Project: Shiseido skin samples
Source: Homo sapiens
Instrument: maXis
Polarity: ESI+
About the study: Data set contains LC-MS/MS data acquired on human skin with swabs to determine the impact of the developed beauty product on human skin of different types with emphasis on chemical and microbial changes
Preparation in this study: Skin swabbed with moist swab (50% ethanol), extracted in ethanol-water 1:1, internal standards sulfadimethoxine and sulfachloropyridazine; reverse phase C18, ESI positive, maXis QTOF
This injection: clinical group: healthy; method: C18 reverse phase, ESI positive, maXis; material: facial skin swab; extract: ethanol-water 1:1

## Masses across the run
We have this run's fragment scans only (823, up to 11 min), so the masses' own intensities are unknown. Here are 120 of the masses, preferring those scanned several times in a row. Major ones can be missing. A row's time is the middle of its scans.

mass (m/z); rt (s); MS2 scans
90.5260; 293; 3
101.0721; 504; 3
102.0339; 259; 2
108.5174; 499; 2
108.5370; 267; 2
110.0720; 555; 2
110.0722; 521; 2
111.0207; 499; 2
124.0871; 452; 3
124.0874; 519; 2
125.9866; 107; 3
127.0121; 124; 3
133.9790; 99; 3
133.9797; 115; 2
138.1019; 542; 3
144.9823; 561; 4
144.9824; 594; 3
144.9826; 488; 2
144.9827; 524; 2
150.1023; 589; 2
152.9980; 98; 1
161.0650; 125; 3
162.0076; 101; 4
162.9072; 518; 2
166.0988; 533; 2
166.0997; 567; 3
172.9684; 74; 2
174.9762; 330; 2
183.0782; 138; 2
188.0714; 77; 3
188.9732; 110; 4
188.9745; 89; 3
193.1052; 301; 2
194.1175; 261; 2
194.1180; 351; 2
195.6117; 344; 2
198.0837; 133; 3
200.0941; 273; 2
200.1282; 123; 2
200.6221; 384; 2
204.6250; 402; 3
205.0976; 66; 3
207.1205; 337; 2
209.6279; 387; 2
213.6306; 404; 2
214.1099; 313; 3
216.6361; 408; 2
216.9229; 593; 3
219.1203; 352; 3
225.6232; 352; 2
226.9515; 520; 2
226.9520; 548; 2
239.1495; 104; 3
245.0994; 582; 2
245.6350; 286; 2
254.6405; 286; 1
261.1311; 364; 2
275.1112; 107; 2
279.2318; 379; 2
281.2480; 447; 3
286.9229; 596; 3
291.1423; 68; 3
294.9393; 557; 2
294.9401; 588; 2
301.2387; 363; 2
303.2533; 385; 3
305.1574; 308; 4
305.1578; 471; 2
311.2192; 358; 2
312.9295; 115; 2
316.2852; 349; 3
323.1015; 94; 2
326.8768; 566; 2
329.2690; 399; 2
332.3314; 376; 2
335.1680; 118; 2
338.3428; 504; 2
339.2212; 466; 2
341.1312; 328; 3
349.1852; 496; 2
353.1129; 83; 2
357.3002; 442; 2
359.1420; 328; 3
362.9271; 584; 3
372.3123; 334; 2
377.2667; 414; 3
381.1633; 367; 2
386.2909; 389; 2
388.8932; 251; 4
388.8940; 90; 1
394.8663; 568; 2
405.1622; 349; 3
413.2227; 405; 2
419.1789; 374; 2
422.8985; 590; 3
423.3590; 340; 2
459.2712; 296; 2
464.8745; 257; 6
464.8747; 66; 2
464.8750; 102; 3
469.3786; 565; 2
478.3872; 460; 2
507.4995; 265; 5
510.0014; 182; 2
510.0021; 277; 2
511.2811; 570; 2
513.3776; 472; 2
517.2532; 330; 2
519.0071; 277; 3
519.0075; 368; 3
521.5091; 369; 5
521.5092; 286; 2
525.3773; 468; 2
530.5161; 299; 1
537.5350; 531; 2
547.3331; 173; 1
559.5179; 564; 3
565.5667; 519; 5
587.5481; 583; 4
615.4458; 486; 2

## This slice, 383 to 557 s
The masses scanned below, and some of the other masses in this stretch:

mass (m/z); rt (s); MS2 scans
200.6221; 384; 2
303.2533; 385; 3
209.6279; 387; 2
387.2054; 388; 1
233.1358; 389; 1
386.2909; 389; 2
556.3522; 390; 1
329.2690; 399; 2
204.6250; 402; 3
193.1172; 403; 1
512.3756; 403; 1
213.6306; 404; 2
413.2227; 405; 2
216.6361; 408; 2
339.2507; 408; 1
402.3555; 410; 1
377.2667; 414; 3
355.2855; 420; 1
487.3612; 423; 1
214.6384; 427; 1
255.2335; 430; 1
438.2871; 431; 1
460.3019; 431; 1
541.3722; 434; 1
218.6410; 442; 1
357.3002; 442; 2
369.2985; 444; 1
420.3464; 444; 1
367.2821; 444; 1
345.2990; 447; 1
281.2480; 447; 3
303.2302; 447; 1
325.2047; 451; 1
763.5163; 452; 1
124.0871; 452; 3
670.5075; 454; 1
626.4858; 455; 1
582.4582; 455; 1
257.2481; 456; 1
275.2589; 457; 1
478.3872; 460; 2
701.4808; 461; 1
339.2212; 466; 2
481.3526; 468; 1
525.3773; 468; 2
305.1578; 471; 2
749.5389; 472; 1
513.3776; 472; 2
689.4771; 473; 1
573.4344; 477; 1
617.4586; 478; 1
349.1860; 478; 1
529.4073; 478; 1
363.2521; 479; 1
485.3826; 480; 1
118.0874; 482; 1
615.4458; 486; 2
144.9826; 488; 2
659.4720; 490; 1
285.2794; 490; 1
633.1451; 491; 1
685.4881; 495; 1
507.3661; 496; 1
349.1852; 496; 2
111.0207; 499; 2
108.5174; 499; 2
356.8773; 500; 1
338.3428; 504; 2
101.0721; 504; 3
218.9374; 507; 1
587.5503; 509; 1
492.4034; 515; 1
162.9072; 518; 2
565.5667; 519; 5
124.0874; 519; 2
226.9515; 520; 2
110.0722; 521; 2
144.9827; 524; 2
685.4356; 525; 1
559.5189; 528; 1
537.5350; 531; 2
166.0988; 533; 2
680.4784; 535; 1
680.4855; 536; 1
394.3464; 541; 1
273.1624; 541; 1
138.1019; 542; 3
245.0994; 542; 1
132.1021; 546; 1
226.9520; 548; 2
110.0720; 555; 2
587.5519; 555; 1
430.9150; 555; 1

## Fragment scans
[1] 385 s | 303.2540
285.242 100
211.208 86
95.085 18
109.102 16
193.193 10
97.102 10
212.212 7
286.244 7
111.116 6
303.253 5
[M+H]+ of C17H34O4. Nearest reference: MG 14:0; the fit is partial.
Peak assignments: 95.085: C7H11+; 97.102: C7H13+; 109.102: C8H13+; 111.116: C8H15+; 211.208: C14H27O+ (loss of C3H8O3); 285.242: C17H33O3+ (loss of H2O); 303.253: C17H35O4+ (precursor)

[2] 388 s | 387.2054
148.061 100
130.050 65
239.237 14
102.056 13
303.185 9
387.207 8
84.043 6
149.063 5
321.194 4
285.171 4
Low-mass fragments fit 102.056 C4H8NO2+. Ranked ion formulas (unconfirmed): C17H31N4O4S+ 0.17. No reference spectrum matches.

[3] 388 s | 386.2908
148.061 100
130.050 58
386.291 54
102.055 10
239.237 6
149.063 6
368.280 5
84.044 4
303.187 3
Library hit: CCCCCCCCCCCCCCCC(=O)NC(CCC(=O)O)C(=O)O; C21H39NO5; [M+H]+. The spectrum does not place double bonds or branches.
Peak assignments: 84.044: C4H6NO+; 102.055: C4H8NO2+; 130.050: C5H8NO3+; 148.061: C5H10NO4+; 239.237: C16H31O+; 386.291: C21H40NO5+ (precursor)

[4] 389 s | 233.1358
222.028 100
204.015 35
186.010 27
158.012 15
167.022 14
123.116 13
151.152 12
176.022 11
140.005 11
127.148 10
Low-mass fragments fit 127.148 C9H19+. Formula: undetermined. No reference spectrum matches.

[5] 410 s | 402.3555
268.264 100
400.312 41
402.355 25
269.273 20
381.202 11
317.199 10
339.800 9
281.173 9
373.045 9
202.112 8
Tentative composition C23H48NO4+. This scan alone may not settle the call. (p = 0.80).
Peak assignments: 268.264: C17H34NO+; 402.355: C23H48NO4+ (precursor)

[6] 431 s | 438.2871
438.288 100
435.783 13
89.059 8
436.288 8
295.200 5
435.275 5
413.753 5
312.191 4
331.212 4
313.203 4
Low-mass fragments fit 89.059 C4H9O2+. Formula: undetermined. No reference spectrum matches.

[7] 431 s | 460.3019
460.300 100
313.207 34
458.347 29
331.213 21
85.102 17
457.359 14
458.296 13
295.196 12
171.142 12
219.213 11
Low-mass fragments fit 85.102 C6H13+. Formula: undetermined. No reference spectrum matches.

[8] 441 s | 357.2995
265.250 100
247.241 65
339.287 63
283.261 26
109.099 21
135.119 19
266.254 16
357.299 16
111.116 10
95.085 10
Composition C21H41O4+; not identified further. (p = 1.00).
Peak assignments: 95.085: C7H11+; 111.116: C8H15+; 135.119: C10H15+; 247.241: C18H31+; 283.261: C18H35O2+ (loss of C3H6O2); 339.287: C21H39O3+ (loss of H2O); 357.299: C21H41O4+ (precursor)

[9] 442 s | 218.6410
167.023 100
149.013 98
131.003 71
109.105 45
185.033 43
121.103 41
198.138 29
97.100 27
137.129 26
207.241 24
Formula: undetermined. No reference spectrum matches.

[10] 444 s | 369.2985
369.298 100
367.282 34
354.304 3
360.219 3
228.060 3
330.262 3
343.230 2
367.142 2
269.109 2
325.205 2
Tentative composition C22H41O4+. This scan alone may not settle the call.

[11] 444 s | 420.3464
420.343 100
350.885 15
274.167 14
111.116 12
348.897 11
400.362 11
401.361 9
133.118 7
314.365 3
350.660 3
Tentative composition C24H47NNaO3+. Another ion of the same compound would help confirm this.

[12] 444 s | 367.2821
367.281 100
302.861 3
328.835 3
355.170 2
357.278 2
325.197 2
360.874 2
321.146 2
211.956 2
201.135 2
Tentative composition C20H40NaO4+. Another ion of the same compound would help confirm this.

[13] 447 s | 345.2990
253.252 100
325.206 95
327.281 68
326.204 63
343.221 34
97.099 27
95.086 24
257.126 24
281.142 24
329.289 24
Tentative composition C20H41O4+. Much of the strong signal is not assigned to this ion.

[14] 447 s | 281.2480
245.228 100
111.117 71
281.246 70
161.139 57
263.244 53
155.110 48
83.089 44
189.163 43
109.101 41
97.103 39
Tentative composition C18H33O2+. Much of the strong signal is not assigned to this ion.

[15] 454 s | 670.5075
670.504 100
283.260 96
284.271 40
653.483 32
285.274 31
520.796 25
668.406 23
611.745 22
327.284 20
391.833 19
Composition C34H72NO11+; not identified further. This scan alone may not settle the call.

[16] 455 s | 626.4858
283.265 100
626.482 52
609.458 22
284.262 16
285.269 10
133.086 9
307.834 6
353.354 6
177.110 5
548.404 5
[M+NH4]+ of C32H64O10; a weak lead is CCCCCCCCCCCCCCCC(=O)OCCOCCOCCOCCOCCOCCOCCOCCO or something close to it. This scan alone may not settle the call. (p = 0.64).
Peak assignments: 133.086: C6H13O3+; 283.265: C18H35O2+; 609.458: C32H65O10+ (loss of NH3); 626.482: C32H68NO10+ (precursor)

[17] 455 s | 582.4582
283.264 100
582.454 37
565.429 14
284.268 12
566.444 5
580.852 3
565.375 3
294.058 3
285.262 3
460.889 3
Likely CCCCCCCCCCCCCCCC(=O)OCCOCCOCCOCCOCCOCCOCCO or a close isomer (C30H60O9, [M+NH4]+). (p = 0.71).
Peak assignments: 283.264: C18H35O2+; 565.429: C30H61O9+ (loss of NH3); 582.454: C30H64NO9+ (precursor)

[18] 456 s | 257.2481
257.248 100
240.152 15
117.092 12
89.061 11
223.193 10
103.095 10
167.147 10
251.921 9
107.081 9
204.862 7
Composition C16H33O2+; not identified further. This scan alone may not settle the call.

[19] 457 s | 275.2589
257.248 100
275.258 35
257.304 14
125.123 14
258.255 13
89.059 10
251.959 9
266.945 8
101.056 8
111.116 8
C16H35O3+; most likely C16H34O3 as [M+H]+. No structure assigned. This scan alone may not settle the call. (p = 0.80).
Peak assignments: 111.116: C8H15+; 257.248: C16H33O2+ (loss of H2O); 275.258: C16H35O3+ (precursor)

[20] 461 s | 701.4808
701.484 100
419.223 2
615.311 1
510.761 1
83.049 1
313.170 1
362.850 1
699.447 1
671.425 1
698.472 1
Tentative composition C36H70NaO11+. Another ion of the same compound would help confirm this.

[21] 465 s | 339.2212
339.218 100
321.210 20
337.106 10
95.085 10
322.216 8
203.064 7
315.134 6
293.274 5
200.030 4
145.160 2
Neutral losses: H2O to 321.210. Low-mass fragments fit 145.160 C9H21O+. Formula: undetermined. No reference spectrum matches.

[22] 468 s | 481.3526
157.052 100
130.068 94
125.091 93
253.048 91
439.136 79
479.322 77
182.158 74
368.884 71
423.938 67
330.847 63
Composition C26H50NaO6+; not identified further. Another ion of the same compound would help confirm this.

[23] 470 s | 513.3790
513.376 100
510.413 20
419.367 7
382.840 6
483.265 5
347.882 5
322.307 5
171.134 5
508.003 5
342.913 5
Composition C27H54NaO7+; not identified further. Another ion of the same compound would help confirm this.

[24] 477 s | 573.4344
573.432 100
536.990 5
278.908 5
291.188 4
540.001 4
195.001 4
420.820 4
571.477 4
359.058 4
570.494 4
Composition C30H62NaO8+; not identified further. Another ion of the same compound would help confirm this.

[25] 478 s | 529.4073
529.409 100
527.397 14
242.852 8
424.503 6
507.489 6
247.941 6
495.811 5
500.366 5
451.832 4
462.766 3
Tentative composition C28H58NaO7+. Another ion of the same compound would help confirm this.

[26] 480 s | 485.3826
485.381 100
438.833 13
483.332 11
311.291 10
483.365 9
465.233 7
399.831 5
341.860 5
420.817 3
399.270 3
Tentative composition C26H54NaO6+. Another ion of the same compound would help confirm this.

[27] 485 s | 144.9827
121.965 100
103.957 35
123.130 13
Likely inorganic or metal-containing ion. This scan alone may not settle the call. (p = 0.75)

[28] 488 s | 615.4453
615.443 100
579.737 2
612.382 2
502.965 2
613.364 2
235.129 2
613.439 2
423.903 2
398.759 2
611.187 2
Composition C32H64NaO9+; not identified further. Another ion of the same compound would help confirm this.

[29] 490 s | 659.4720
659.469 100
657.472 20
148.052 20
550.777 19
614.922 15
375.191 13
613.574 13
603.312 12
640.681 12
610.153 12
Tentative composition C34H68NaO10+. Another ion of the same compound would help confirm this. Much of the strong signal is not assigned to this ion.

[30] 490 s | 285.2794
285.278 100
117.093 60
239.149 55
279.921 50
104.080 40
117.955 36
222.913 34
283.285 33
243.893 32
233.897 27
Tentative composition C18H37O2+. This scan alone may not settle the call. Much of the strong signal is not assigned to this ion.

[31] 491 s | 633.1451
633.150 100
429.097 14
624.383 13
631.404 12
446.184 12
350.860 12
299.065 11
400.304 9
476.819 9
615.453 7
Tentative composition C27H30NaO16+. This scan alone may not settle the call.

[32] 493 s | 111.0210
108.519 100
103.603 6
Tentative composition C2H8O3P+. This scan alone may not settle the call. Much of the strong signal is not assigned to this ion.

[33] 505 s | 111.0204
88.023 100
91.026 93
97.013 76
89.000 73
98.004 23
Tentative composition C2H8O3P+. Much of the strong signal is not assigned to this ion.

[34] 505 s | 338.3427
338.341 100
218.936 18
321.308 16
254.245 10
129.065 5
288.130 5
Tentative composition C22H44NO+.

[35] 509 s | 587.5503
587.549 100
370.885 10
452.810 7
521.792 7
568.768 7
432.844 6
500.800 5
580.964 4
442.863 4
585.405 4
Composition C36H72N2NaO2+; not identified further. Another ion of the same compound would help confirm this.

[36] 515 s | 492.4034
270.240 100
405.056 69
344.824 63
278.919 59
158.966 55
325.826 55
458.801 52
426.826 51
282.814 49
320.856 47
Tentative composition C28H55NNaO4+. This scan alone may not settle the call. Much of the strong signal is not assigned to this ion.

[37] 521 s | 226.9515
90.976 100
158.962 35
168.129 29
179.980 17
Likely salt cluster ion. This scan alone may not settle the call. (p = 0.95)

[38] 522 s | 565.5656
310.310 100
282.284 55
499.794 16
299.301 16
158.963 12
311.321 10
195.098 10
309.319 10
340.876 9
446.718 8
[M+H]+ of C36H72N2O2; a weak lead is N-[2-(hexadecanoylamino)ethyl]octadecanamide, CCCCCCCCCCCCCCCCCC(=O)NCCNC(=O)CCCCCCCCCCCCCCC or something close to it. This scan alone may not settle the call. (p = 0.60).
Peak assignments: 309.319: C21H41O+; 310.310: C20H40NO+

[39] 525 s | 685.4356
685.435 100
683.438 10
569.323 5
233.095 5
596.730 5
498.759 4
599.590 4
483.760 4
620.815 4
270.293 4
Composition C42H63NaO4P+; not identified further. Another ion of the same compound would help confirm this.

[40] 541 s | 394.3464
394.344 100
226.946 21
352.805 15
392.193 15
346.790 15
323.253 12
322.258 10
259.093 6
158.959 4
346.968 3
Tentative composition C28H44N+. This scan alone may not settle the call.

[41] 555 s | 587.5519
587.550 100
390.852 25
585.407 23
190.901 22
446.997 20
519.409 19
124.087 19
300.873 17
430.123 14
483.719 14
Tentative composition C36H72N2NaO2+. Another ion of the same compound would help confirm this. Much of the strong signal is not assigned to this ion.

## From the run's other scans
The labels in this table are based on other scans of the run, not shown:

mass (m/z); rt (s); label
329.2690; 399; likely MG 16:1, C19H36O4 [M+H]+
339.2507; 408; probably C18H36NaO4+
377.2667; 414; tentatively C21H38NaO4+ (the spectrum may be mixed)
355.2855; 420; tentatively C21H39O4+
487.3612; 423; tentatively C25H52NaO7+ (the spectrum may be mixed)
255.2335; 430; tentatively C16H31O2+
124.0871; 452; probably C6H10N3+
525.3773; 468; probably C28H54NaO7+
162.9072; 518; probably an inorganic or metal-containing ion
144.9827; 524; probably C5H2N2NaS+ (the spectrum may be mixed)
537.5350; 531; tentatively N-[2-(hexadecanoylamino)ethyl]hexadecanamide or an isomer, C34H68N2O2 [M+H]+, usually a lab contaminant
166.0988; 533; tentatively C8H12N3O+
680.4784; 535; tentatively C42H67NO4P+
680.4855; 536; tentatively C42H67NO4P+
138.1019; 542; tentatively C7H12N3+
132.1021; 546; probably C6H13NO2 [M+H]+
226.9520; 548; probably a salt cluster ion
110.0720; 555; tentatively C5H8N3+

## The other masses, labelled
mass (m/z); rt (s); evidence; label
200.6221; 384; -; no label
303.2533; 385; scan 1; tentatively MG 14:0 or an isomer, C17H34O4 [M+H]+
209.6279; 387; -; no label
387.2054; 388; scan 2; no label
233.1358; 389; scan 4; no label
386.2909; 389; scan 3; putatively CCCCCCCCCCCCCCCC(=O)NC(CCC(=O)O)C(=O)O or an isomer, C21H39NO5 [M+H]+
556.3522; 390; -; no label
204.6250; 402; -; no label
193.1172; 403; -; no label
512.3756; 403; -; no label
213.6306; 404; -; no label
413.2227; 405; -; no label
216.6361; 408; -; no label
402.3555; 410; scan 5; tentatively C23H48NO4+
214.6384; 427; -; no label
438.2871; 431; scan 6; no label
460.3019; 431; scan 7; no label
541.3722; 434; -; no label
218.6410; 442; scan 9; no label
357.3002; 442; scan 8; C21H41O4+
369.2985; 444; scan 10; tentatively C22H41O4+
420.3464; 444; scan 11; tentatively C24H47NNaO3+
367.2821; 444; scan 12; tentatively C20H40NaO4+
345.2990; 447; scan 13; tentatively C20H41O4+ (the spectrum may be mixed)
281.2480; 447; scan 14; tentatively C18H33O2+ (the spectrum may be mixed)
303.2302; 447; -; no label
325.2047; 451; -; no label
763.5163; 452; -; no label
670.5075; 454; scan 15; probably C34H72NO11+
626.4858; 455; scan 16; tentatively CCCCCCCCCCCCCCCC(=O)OCCOCCOCCOCCOCCOCCOCCOCCO or an isomer, C32H64O10 [M+NH4]+, usually a lab contaminant
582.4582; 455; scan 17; likely CCCCCCCCCCCCCCCC(=O)OCCOCCOCCOCCOCCOCCOCCO or an isomer, C30H60O9 [M+NH4]+, usually a lab contaminant
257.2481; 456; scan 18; probably C16H33O2+
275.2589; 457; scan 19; probably C16H34O3 [M+H]+
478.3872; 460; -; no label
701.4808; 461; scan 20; tentatively C36H70NaO11+
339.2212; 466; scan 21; no label
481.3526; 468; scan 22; probably C26H50NaO6+
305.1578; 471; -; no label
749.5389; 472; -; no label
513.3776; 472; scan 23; probably C27H54NaO7+
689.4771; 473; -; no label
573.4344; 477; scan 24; probably C30H62NaO8+
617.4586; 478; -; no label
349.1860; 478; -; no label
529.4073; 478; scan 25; tentatively C28H58NaO7+
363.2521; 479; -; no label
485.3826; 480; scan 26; tentatively C26H54NaO6+
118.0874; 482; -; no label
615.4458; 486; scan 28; probably C32H64NaO9+
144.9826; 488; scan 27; probably an inorganic or metal-containing ion
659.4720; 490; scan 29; tentatively C34H68NaO10+ (the spectrum may be mixed)
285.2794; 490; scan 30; tentatively C18H37O2+ (the spectrum may be mixed)
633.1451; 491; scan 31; tentatively C27H30NaO16+
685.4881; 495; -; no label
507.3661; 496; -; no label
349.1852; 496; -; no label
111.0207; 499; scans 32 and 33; tentatively C2H8O3P+ (the spectrum may be mixed)
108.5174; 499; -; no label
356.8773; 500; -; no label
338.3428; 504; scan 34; tentatively C22H44NO+
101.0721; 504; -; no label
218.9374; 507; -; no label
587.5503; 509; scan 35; probably C36H72N2NaO2+
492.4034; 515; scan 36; tentatively C28H55NNaO4+ (the spectrum may be mixed)
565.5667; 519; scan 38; tentatively N-[2-(hexadecanoylamino)ethyl]octadecanamide or an isomer, C36H72N2O2 [M+H]+, usually a lab contaminant
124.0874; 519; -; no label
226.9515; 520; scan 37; probably a salt cluster ion
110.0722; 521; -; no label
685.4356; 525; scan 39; probably C42H63NaO4P+
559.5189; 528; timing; probably [M+Na]+ of the molecule that gives 537.5350 (tentatively N-[2-(hexadecanoylamino)ethyl]hexadecanamide or an isomer), usually a lab contaminant
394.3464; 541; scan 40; tentatively C28H44N+
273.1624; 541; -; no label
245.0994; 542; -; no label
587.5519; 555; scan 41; tentatively C36H72N2NaO2+ (the spectrum may be mixed)
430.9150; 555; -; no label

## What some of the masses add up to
- At 531 s, 2 masses probably come from one molecule, tentatively N-[2-(hexadecanoylamino)ethyl]hexadecanamide or an isomer (C34H68N2O2), usually a lab contaminant: 537.5350 [M+H]+ and 559.5189 [M+Na]+.